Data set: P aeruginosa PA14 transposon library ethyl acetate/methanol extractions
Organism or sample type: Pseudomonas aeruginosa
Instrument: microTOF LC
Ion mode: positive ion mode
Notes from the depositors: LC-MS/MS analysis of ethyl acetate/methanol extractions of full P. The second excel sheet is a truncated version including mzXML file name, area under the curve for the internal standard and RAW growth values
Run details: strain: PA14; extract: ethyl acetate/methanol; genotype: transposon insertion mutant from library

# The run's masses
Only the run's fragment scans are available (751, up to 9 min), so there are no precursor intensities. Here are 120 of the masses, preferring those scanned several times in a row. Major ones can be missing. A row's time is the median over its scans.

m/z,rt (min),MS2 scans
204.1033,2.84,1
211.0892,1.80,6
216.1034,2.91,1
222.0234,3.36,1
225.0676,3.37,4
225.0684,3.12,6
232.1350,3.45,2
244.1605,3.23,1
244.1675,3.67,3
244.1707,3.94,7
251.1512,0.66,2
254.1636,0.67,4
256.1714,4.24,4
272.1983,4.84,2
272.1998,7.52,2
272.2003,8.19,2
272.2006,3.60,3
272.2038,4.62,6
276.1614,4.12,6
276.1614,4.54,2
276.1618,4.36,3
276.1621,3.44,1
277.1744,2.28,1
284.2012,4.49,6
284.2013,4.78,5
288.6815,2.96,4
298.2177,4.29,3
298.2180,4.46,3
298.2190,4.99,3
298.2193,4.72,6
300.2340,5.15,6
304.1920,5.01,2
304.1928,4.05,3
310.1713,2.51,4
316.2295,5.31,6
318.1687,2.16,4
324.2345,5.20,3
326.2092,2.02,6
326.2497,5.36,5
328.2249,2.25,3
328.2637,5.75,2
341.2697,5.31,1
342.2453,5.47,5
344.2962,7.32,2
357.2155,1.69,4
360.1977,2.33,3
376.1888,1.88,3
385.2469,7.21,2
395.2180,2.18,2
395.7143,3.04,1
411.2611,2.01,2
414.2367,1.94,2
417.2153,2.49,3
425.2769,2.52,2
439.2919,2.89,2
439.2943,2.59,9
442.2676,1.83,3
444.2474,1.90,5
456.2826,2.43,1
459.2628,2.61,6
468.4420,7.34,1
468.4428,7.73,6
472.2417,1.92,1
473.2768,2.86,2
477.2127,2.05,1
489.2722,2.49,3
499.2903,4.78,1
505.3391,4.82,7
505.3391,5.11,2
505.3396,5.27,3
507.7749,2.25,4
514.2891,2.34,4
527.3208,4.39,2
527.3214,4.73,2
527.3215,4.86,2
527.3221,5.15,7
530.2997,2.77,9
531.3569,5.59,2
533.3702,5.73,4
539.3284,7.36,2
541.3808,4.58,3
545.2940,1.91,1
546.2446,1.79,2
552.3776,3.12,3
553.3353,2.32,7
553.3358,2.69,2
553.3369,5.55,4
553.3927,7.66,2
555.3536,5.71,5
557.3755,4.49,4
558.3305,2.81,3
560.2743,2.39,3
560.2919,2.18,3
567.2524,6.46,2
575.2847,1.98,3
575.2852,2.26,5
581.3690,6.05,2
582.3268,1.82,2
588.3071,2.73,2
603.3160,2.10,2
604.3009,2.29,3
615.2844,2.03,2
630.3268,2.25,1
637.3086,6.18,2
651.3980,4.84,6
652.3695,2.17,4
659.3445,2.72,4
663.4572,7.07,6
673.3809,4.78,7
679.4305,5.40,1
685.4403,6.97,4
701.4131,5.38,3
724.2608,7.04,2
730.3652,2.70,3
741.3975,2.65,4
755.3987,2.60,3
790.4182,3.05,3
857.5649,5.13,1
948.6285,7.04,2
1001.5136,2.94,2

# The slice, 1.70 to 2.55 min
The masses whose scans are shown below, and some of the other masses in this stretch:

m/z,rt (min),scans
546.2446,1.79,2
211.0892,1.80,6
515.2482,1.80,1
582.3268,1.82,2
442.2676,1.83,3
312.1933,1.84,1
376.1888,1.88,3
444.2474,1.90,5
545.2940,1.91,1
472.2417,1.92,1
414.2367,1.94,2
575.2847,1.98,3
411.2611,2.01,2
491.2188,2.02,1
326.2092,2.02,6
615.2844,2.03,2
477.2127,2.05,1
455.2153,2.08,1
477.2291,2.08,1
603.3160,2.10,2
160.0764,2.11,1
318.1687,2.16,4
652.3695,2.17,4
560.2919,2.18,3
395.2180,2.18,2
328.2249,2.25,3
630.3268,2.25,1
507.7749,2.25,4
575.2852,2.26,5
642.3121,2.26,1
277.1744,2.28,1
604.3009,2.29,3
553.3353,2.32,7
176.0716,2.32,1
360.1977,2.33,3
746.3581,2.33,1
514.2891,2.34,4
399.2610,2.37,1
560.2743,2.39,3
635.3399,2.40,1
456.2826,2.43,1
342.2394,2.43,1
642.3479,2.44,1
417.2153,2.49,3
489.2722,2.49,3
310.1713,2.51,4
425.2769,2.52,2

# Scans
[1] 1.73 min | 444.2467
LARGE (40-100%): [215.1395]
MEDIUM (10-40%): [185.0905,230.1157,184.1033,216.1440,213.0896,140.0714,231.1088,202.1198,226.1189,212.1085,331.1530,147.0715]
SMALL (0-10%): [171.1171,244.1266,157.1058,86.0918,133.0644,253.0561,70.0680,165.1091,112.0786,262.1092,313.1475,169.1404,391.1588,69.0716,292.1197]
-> C19H34N5O7+; most likely C19H33N5O7 as [M+H]+. No structure assigned. A better scan would help confirm this. Confidence 0.84.
Assigned peaks:
313.1475 C13H21N4O5+
231.1088 C8H15N4O4+
226.1189 C10H16N3O3+
215.1395 C10H19N2O3+
213.0896 C14H13O2+
212.1085 C14H14NO+
202.1198 C8H16N3O3+
171.1171 C13H15+
140.0714 C7H10NO2+
133.0644 C9H9O+
69.0716 C5H9+

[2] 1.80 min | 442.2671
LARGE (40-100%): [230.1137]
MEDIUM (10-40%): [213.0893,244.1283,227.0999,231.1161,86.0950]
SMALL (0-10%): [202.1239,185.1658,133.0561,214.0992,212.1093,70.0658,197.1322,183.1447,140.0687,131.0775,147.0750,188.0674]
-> C20H36N5O6+; most likely C20H35N5O6 as [M+H]+. No structure assigned. Confidence 0.82.
Chance of each structure for C20H35N5O6 [M+H]+:
CCC(C)C(N)C(=O)NC(C(=O)N1CCCC1C(=O)NC(CC(N)=O)C(=O)O)C(C)C (in silico) 0.06
CC(C)CC(N)C(=O)NC(C(=O)N1CCCC1C(=O)NC(CC(N)=O)C(=O)O)C(C)C (in silico) 0.04
not listed 0.90
Assigned peaks:
244.1283 C10H18N3O4+
230.1137 C9H16N3O4+
212.1093 C14H14NO+
202.1239 C13H16NO+
197.1322 C15H17+
188.0674 C6H10N3O4+
185.1658 C10H21N2O+
86.0950 C5H12N+
70.0658 C4H8N+

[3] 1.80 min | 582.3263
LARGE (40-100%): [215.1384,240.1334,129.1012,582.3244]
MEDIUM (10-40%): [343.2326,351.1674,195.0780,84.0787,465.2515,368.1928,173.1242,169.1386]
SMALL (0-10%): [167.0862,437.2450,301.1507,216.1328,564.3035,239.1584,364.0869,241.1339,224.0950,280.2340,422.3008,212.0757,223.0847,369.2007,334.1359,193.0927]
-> C26H44N7O8+; most likely C26H43N7O8 as [M+H]+. No structure assigned. Confidence 0.90. Class: Polypeptides. A better scan would help confirm this.
Assigned peaks:
582.3244 C26H44N7O8+ (precursor)
351.1674 C16H23N4O5+
301.1507 C12H21N4O5+
280.2340 C11H30N5O3+
240.1334 C11H18N3O3+
239.1584 C9H23N2O5+
224.0950 C12H10N5+
215.1384 C10H19N2O3+
195.0780 C9H11N2O3+
193.0927 C5H13N4O4+
167.0862 C13H11+
129.1012 C6H13N2O+

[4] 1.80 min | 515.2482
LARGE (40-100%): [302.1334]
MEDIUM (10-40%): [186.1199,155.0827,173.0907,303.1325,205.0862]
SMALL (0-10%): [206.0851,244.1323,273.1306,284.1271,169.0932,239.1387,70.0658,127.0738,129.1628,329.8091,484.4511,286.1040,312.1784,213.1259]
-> C21H35N6O9+; most likely C21H34N6O9 as [M+H]+. No structure assigned. Confidence 0.83. Class: Carboxylic acids and derivatives. A better scan would help confirm this.
Chance of each structure for C21H34N6O9 [M+H]+:
CC(C)C(NC(=O)C(N)CC(N)=O)C(=O)N1CCCC1C(=O)NCC(=O)NC(CCC(=O)O)C(=O)O (in silico) 0.17
not listed 0.83
Assigned peaks:
286.1040 C11H16N3O6+
284.1271 C12H18N3O5+
244.1323 C15H18NO2+
239.1387 C12H19N2O3+
205.0862 C12H13O3+
155.0827 C7H11N2O2+
129.1628 C9H21+
70.0658 C4H8N+

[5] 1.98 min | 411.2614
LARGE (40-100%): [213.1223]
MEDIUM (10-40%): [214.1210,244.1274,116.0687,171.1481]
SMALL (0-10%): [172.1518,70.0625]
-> Tentatively CC(C)C(N)C(=O)NC(C(=O)N1CCCC1C(=O)N1CCCC1C(=O)O)C(C)C or a related isomer (C20H34N4O5, [M+H]+). Confidence 0.67. Class: Polypeptides.
Assigned peaks:
244.1274 C10H18N3O4+
213.1223 C10H17N2O3+
171.1481 C9H19N2O+

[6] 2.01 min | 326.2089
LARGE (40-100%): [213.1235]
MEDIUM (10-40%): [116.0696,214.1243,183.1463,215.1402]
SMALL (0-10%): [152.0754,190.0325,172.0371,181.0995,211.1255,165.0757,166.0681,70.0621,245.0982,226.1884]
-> Tentative composition C16H28N3O4+. Confidence 0.58.
Chance of each structure for C16H27N3O4 [M+H]+:
Ile-Pro-Pro, CCC(C)C(N)C(=O)N1CCCC1C(=O)N1CCCC1C(=O)O 0.38
Leu-Pro-Pro, CC(C)CC(N)C(=O)N1CCCC1C(=O)N1CCCC1C(=O)O 0.13
not listed 0.49
Assigned peaks:
215.1402 C10H19N2O3+
213.1235 C10H17N2O3+
181.0995 C14H13+
172.0371 C5H6N3O4+
116.0696 C5H10NO2+

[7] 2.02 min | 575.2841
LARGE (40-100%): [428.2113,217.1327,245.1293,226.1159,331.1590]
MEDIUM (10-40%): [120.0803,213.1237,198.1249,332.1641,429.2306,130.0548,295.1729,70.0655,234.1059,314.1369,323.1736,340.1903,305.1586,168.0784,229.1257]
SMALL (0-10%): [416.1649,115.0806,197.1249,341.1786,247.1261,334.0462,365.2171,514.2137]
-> Tentatively NC(=O)CCC(NC(=O)C1CCCN1C(=O)C1CCCN1C(=O)C(N)Cc1ccccc1)C(=O)NC(CO)C(=O)O or a related isomer (C27H38N6O8, [M+H]+). A better scan would help confirm this. Confidence 0.59.
Assigned peaks:
514.2137 C26H32N3O8+ (CH7N3 lost)
247.1261 C10H19N2O5+
245.1293 C14H17N2O2+
234.1059 C8H16N3O5+
217.1327 C13H17N2O+
213.1237 C10H17N2O3+
198.1249 C9H16N3O2+
197.1249 C5H17N4O4+
120.0803 C8H10N+
70.0655 C4H8N+

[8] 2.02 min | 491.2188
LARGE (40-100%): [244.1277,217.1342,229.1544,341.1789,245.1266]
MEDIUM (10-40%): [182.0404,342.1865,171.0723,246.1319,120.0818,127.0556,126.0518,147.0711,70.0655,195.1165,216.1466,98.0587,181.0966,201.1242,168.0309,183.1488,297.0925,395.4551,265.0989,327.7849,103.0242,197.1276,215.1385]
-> C20H35N4O8S+; most likely C20H34N4O8S as [M+H]+. No structure assigned. Confidence 0.92. Class: Polypeptides. A better scan would help confirm this.
Assigned peaks:
244.1277 C10H18N3O4+
229.1544 C11H21N2O3+
217.1342 C13H17N2O+
215.1385 C10H19N2O3+
201.1242 C9H17N2O3+
197.1276 C10H17N2O2+
183.1488 C10H19N2O+
182.0404 C3H8N3O6+
181.0966 C9H13N2O2+
127.0556 C10H7+
120.0818 C8H10N+
70.0655 C4H8N+

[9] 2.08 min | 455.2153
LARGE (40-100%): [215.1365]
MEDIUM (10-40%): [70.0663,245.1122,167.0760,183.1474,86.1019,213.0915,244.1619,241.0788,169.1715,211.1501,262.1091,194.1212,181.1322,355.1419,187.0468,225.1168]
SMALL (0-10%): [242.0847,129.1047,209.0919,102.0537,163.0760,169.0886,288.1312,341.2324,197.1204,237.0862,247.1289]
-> C20H31N4O8+; most likely C20H30N4O8 as [M+H]+. No structure assigned. A better scan would help confirm this. Confidence 0.86.
Chance of each structure for C20H30N4O8 [M+H]+:
CC(C)C(NC(=O)C1CCCN1C(=O)C(CCC(=O)O)NC(=O)C1CCC(=O)N1)C(=O)O (in silico) 0.13
not listed 0.87
Assigned peaks:
262.1091 C14H16NO4+
247.1289 C10H19N2O5+
245.1122 C10H17N2O5+
242.0847 C7H16NO8+
237.0862 C11H13N2O4+
225.1168 C6H17N4O5+
215.1365 C10H19N2O3+
213.0915 C14H13O2+
211.1501 C16H19+
209.0919 C10H13N2O3+
183.1474 C10H19N2O+
181.1322 C10H17N2O+
169.1715 C10H21N2+
163.0760 C10H11O2+
70.0663 C4H8N+

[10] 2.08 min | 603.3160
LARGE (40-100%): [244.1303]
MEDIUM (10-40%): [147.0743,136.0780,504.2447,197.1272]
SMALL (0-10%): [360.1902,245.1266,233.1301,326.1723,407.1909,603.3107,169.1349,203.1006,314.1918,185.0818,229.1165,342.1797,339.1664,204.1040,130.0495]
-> Tentative composition C29H43N6O8+. A better scan would help confirm this. Confidence 0.64.
Chance of each structure for C29H42N6O8 [M+H]+:
CC(C)C(N)C(=O)N1CCCC1C(=O)NC(Cc1ccc(O)cc1)C(=O)N1CCCC1C(=O)NC(CCC(N)=O)C(=O)O 0.21
not listed 0.79
Assigned peaks:
603.3107 C29H43N6O8+ (precursor)
504.2447 C24H34N5O7+ (C5H9NO lost)
204.1040 C12H14NO2+
197.1272 C10H17N2O2+
169.1349 C9H17N2O+
130.0495 C5H8NO3+

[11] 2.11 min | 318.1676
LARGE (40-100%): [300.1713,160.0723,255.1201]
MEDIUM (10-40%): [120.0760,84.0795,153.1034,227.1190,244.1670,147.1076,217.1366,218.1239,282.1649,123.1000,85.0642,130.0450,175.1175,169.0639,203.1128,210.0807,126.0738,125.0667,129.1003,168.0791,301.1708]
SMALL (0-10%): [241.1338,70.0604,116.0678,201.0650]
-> Tentative composition C18H24NO4+. A better scan would help confirm this. Much of the strong signal is not assigned to this ion.

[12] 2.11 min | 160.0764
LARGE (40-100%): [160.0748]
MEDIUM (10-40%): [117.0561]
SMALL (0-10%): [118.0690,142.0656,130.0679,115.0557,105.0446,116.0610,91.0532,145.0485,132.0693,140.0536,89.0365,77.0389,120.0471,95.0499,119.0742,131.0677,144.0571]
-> [M+H]+ of C10H9NO; best candidate, uncertain: Hydroxymethylquinoline, Cc1cc(O)c2ccccc2n1.

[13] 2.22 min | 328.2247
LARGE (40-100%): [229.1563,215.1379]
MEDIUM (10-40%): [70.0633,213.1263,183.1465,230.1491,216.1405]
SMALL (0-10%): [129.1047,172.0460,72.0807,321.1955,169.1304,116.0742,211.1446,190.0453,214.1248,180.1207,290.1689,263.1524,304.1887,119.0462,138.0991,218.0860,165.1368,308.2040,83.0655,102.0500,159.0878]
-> Tentative composition C16H30N3O4+. Confidence 0.59.
Chance of each structure for C16H29N3O4 [M+H]+:
Diprotin B, CC(C)CC(NC(=O)C1CCCN1C(=O)C(N)C(C)C)C(=O)O 0.21
CCC(C)C(NC(=O)C1CCCN1C(=O)C(N)C(C)C)C(=O)O 0.12
Ile-Pro-Val, CCC(C)C(N)C(=O)N1CCCC1C(=O)NC(C(=O)O)C(C)C 0.09
not listed 0.58
Assigned peaks:
230.1491 C10H20N3O3+ (C6H10O lost)
229.1563 C11H21N2O3+ (C5H9NO lost)
215.1379 C10H19N2O3+
214.1248 C14H16NO+
213.1263 C15H17O+
211.1446 C11H19N2O2+
165.1368 C10H17N2+
119.0462 C3H7N2O3+
72.0807 C4H10N+
70.0633 C4H8N+

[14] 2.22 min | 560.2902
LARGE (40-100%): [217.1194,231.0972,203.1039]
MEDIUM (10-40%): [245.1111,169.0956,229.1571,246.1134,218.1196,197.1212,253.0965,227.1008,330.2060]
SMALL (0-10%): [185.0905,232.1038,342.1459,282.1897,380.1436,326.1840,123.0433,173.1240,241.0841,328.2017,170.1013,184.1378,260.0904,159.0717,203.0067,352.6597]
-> C24H42N5O10+; most likely C24H41N5O10 as [M+H]+. No structure assigned. Confidence 0.92. Class: Polypeptides. A better scan would help confirm this.
Chance of each structure for C24H41N5O10 [M+H]+:
CCC(C)C(NC(=O)C(CCC(=O)O)NC(=O)C(N)C(C)O)C(=O)N1CCCC1C(=O)NC(C(=O)O)C(C)O (in silico) 0.11
CC(C)CC(NC(=O)C(CCC(=O)O)NC(=O)C(N)C(C)O)C(=O)N1CCCC1C(=O)NC(C(=O)O)C(C)O (in silico) 0.07
not listed 0.82
Assigned peaks:
380.1436 C12H22N5O9+
253.0965 C15H13N2O2+
232.1038 C7H14N5O4+
231.0972 C9H15N2O5+
218.1196 C13H16NO2+
217.1194 C9H17N2O4+
203.1039 C8H15N2O4+
123.0433 C7H7O2+

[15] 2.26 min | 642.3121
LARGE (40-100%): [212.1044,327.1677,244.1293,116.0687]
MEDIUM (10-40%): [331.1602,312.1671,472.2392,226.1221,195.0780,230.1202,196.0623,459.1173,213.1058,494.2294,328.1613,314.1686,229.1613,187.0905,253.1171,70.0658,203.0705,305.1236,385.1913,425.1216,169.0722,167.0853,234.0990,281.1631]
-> C27H44N7O11+; most likely C27H43N7O11 as [M+H]+. No structure assigned. A better scan would help confirm this. Confidence 0.84.
Assigned peaks:
229.1613 C16H21O+
226.1221 C15H16NO+
203.0705 C12H11O3+
195.0780 C9H11N2O3+
167.0853 C13H11+
70.0658 C4H8N+

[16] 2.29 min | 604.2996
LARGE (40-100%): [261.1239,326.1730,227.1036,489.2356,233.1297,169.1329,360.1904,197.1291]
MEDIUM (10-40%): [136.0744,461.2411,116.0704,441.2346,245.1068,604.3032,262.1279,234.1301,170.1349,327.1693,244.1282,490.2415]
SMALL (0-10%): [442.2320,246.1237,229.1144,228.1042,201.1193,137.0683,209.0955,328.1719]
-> [M+H]+ of C29H41N5O9; probably beta-casochemotide-1, CC(C)C(NC(=O)C1CCCN1C(=O)C(N)Cc1ccc(O)cc1)C(=O)NC(CCC(=O)O)C(=O)N1CCCC1C(=O)O or a near isomer. Confidence 0.73. Class: Polypeptides.
Assigned peaks:
604.3032 C29H42N5O9+ (precursor)
489.2356 C24H33N4O7+
261.1239 C14H17N2O3+
246.1237 C13H16N3O2+
244.1282 C10H18N3O4+
229.1144 C5H17N4O6+
227.1036 C10H15N2O4+
209.0955 C15H13O+
197.1291 C10H17N2O2+
169.1329 C9H17N2O+
116.0704 C5H10NO2+

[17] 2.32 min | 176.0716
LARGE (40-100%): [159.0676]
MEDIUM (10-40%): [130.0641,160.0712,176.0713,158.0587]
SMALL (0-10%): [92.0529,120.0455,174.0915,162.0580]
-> C10H10NO2+; most likely C10H9NO2 as [M+H]+. No structure assigned. Confidence 0.97. Class: Quinolines and derivatives.
Chance of each structure for C10H9NO2 [M+H]+:
1-hydroxy-2-methylquinolin-4-one, Cc1cc(=O)c2ccccc2n1O 0.46
not listed 0.54
Assigned peaks:
176.0713 C10H10NO2+ (precursor)
158.0587 C10H8NO+ (H2O lost)
130.0641 C9H8N+ (CH2O2 lost)
120.0455 C7H6NO+ (C3H4O lost)

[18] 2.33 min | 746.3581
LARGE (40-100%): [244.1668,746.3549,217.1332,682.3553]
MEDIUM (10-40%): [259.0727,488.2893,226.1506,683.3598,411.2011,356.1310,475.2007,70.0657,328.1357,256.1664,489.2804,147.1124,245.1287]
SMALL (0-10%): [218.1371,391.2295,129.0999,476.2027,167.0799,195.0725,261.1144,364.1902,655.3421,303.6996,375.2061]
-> C35H52N7O9S+; most likely C35H51N7O9S as [M+H]+. No structure assigned. Confidence 0.90. Class: Polypeptides.
Chance of each structure for C35H51N7O9S [M+H]+:
CS(=O)CCC(NC(=O)C1CCC(=O)N1)C(=O)N1CCCC1C(=O)NC(Cc1ccccc1)C(=O)N1CCCC1C(=O)NC(CCCCN)C(=O)O (in silico) 0.22
not listed 0.78
Assigned peaks:
746.3549 C35H52N7O9S+ (precursor)
256.1664 C12H22N3O3+
245.1287 C14H17N2O2+
226.1506 C6H20N5O4+
217.1332 C13H17N2O+
195.0725 C4H11N4O5+
147.1124 C6H15N2O2+
70.0657 C4H8N+

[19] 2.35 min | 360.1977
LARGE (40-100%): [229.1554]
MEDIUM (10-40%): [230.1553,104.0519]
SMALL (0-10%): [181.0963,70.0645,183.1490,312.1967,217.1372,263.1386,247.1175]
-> Tentative composition C16H30N3O4S+. A better scan would help confirm this. Confidence 0.60.
Chance of each structure for C16H29N3O4S [M+H]+:
Met-Pro-Ile, CCC(C)C(NC(=O)C1CCCN1C(=O)C(N)CCSC)C(=O)O 0.21
Met-Pro-Leu, CSCCC(N)C(=O)N1CCCC1C(=O)NC(CC(C)C)C(=O)O 0.06
CSCCC(N)C(=O)N1CCC(C(=O)NC(C(=O)O)C(C)C)CC1 0.03
not listed 0.70
Assigned peaks:
263.1386 C14H19N2O3+
247.1175 C15H19OS+
229.1554 C11H21N2O3+
217.1372 C10H21N2OS+
183.1490 C10H19N2O+
181.0963 C9H13N2O2+
104.0519 C4H10NS+
70.0645 C4H8N+

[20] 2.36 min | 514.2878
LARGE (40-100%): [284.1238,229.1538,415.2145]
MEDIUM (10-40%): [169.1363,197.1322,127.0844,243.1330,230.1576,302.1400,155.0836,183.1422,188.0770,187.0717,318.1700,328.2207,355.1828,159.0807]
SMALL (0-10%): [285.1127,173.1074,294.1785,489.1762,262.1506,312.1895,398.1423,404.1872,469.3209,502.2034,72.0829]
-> C23H40N5O8+; most likely C23H39N5O8 as [M+H]+. No structure assigned. A better scan would help confirm this. Confidence 0.90.
Assigned peaks:
415.2145 C18H31N4O7+ (C5H9NO lost)
318.1700 C18H24NO4+
284.1238 C12H18N3O5+
262.1506 C9H20N5O4+
243.1330 C11H19N2O4+
229.1538 C11H21N2O3+
197.1322 C15H17+
188.0770 C5H10N5O3+
187.0717 C7H11N2O4+
173.1074 C11H13N2+
159.0807 C11H11O+
155.0836 C12H11+

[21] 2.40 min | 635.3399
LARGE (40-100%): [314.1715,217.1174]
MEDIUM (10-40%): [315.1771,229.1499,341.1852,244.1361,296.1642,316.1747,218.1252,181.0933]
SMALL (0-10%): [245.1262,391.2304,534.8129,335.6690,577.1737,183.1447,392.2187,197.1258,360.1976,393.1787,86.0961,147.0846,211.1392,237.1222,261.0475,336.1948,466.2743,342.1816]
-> The ion is C30H47N6O9+. This ion alone may not settle the call. Confidence 0.95.
Assigned peaks:
393.1787 C18H25N4O6+
296.1642 C19H22NO2+
237.1222 C12H17N2O3+
218.1252 C7H16N5O3+
211.1392 C6H19N4O4+
197.1258 C5H17N4O4+
181.0933 C4H13N4O4+
86.0961 C5H12N+

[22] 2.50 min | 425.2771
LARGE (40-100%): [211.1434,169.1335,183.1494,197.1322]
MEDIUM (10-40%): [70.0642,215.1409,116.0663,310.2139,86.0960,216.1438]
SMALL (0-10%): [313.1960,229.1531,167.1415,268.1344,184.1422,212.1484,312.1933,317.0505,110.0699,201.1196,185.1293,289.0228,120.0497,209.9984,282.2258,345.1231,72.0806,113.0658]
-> C21H37N4O5+; most likely C21H36N4O5 as [M+H]+. No structure assigned. Confidence 0.96.
Chance of each structure for C21H36N4O5 [M+H]+:
CC(C)CC(N)C(=O)N1CCCC1C(=O)NC(C(=O)N1CCCC1C(=O)O)C(C)C (in silico) 0.14
CCC(C)C(N)C(=O)N1CCCC1C(=O)NC(C(=O)N1CCCC1C(=O)O)C(C)C (in silico) 0.04
not listed 0.82
Assigned peaks:
310.2139 C16H28N3O3+
229.1531 C11H21N2O3+
211.1434 C11H19N2O2+
197.1322 C15H17+
185.1293 C9H17N2O2+
184.1422 C9H18N3O+
183.1494 C10H19N2O+
169.1335 C9H17N2O+
110.0699 C5H8N3+
86.0960 C5H12N+
72.0806 C4H10N+
70.0642 C4H8N+

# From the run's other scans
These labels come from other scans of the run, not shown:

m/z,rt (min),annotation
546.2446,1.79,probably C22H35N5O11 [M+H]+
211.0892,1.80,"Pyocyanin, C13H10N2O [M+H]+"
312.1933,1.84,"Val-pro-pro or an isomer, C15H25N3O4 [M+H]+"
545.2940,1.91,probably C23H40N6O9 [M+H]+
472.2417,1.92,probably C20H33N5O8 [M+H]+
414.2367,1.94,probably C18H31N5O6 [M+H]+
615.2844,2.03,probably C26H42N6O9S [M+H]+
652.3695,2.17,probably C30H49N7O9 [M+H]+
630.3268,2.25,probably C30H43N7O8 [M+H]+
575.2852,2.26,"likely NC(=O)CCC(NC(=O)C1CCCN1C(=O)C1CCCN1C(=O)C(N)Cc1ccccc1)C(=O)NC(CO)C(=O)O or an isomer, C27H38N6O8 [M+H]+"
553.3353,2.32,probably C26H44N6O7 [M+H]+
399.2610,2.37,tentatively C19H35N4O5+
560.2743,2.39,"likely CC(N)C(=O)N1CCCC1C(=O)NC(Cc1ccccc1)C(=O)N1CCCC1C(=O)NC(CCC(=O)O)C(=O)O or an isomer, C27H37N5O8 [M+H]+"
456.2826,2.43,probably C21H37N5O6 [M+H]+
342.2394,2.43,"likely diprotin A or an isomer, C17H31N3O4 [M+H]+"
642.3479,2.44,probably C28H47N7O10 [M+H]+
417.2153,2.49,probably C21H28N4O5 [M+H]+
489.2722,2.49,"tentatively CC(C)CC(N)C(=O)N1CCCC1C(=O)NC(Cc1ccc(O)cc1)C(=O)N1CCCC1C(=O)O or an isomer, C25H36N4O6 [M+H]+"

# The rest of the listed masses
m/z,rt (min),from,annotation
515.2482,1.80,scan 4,probably C21H34N6O9 [M+H]+
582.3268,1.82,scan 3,probably C26H43N7O8 [M+H]+
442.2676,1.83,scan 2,probably C20H35N5O6 [M+H]+
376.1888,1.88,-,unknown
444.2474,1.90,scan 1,probably C19H33N5O7 [M+H]+
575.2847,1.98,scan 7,"tentatively NC(=O)CCC(NC(=O)C1CCCN1C(=O)C1CCCN1C(=O)C(N)Cc1ccccc1)C(=O)NC(CO)C(=O)O or an isomer, C27H38N6O8 [M+H]+"
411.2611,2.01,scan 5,"tentatively CC(C)C(N)C(=O)NC(C(=O)N1CCCC1C(=O)N1CCCC1C(=O)O)C(C)C or an isomer, C20H34N4O5 [M+H]+"
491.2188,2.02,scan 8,probably C20H34N4O8S [M+H]+
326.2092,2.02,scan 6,tentatively C16H28N3O4+
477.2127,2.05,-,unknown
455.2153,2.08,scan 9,probably C20H30N4O8 [M+H]+
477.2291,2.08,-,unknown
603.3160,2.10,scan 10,tentatively C29H43N6O8+
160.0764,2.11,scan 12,"tentatively Hydroxymethylquinoline, C10H9NO [M+H]+"
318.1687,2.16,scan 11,tentatively C18H24NO4+ (the spectrum may be mixed)
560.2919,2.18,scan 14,probably C24H41N5O10 [M+H]+
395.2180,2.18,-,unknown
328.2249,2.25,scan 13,tentatively C16H30N3O4+
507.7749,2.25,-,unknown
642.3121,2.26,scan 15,probably C27H43N7O11 [M+H]+
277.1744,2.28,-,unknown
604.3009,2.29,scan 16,"likely beta-casochemotide-1 or an isomer, C29H41N5O9 [M+H]+"
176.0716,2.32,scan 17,probably C10H9NO2 [M+H]+
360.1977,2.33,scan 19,tentatively C16H30N3O4S+
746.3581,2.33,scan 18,probably C35H51N7O9S [M+H]+
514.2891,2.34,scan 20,probably C23H39N5O8 [M+H]+
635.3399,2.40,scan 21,probably C30H47N6O9+
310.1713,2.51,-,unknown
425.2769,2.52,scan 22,probably C21H36N4O5 [M+H]+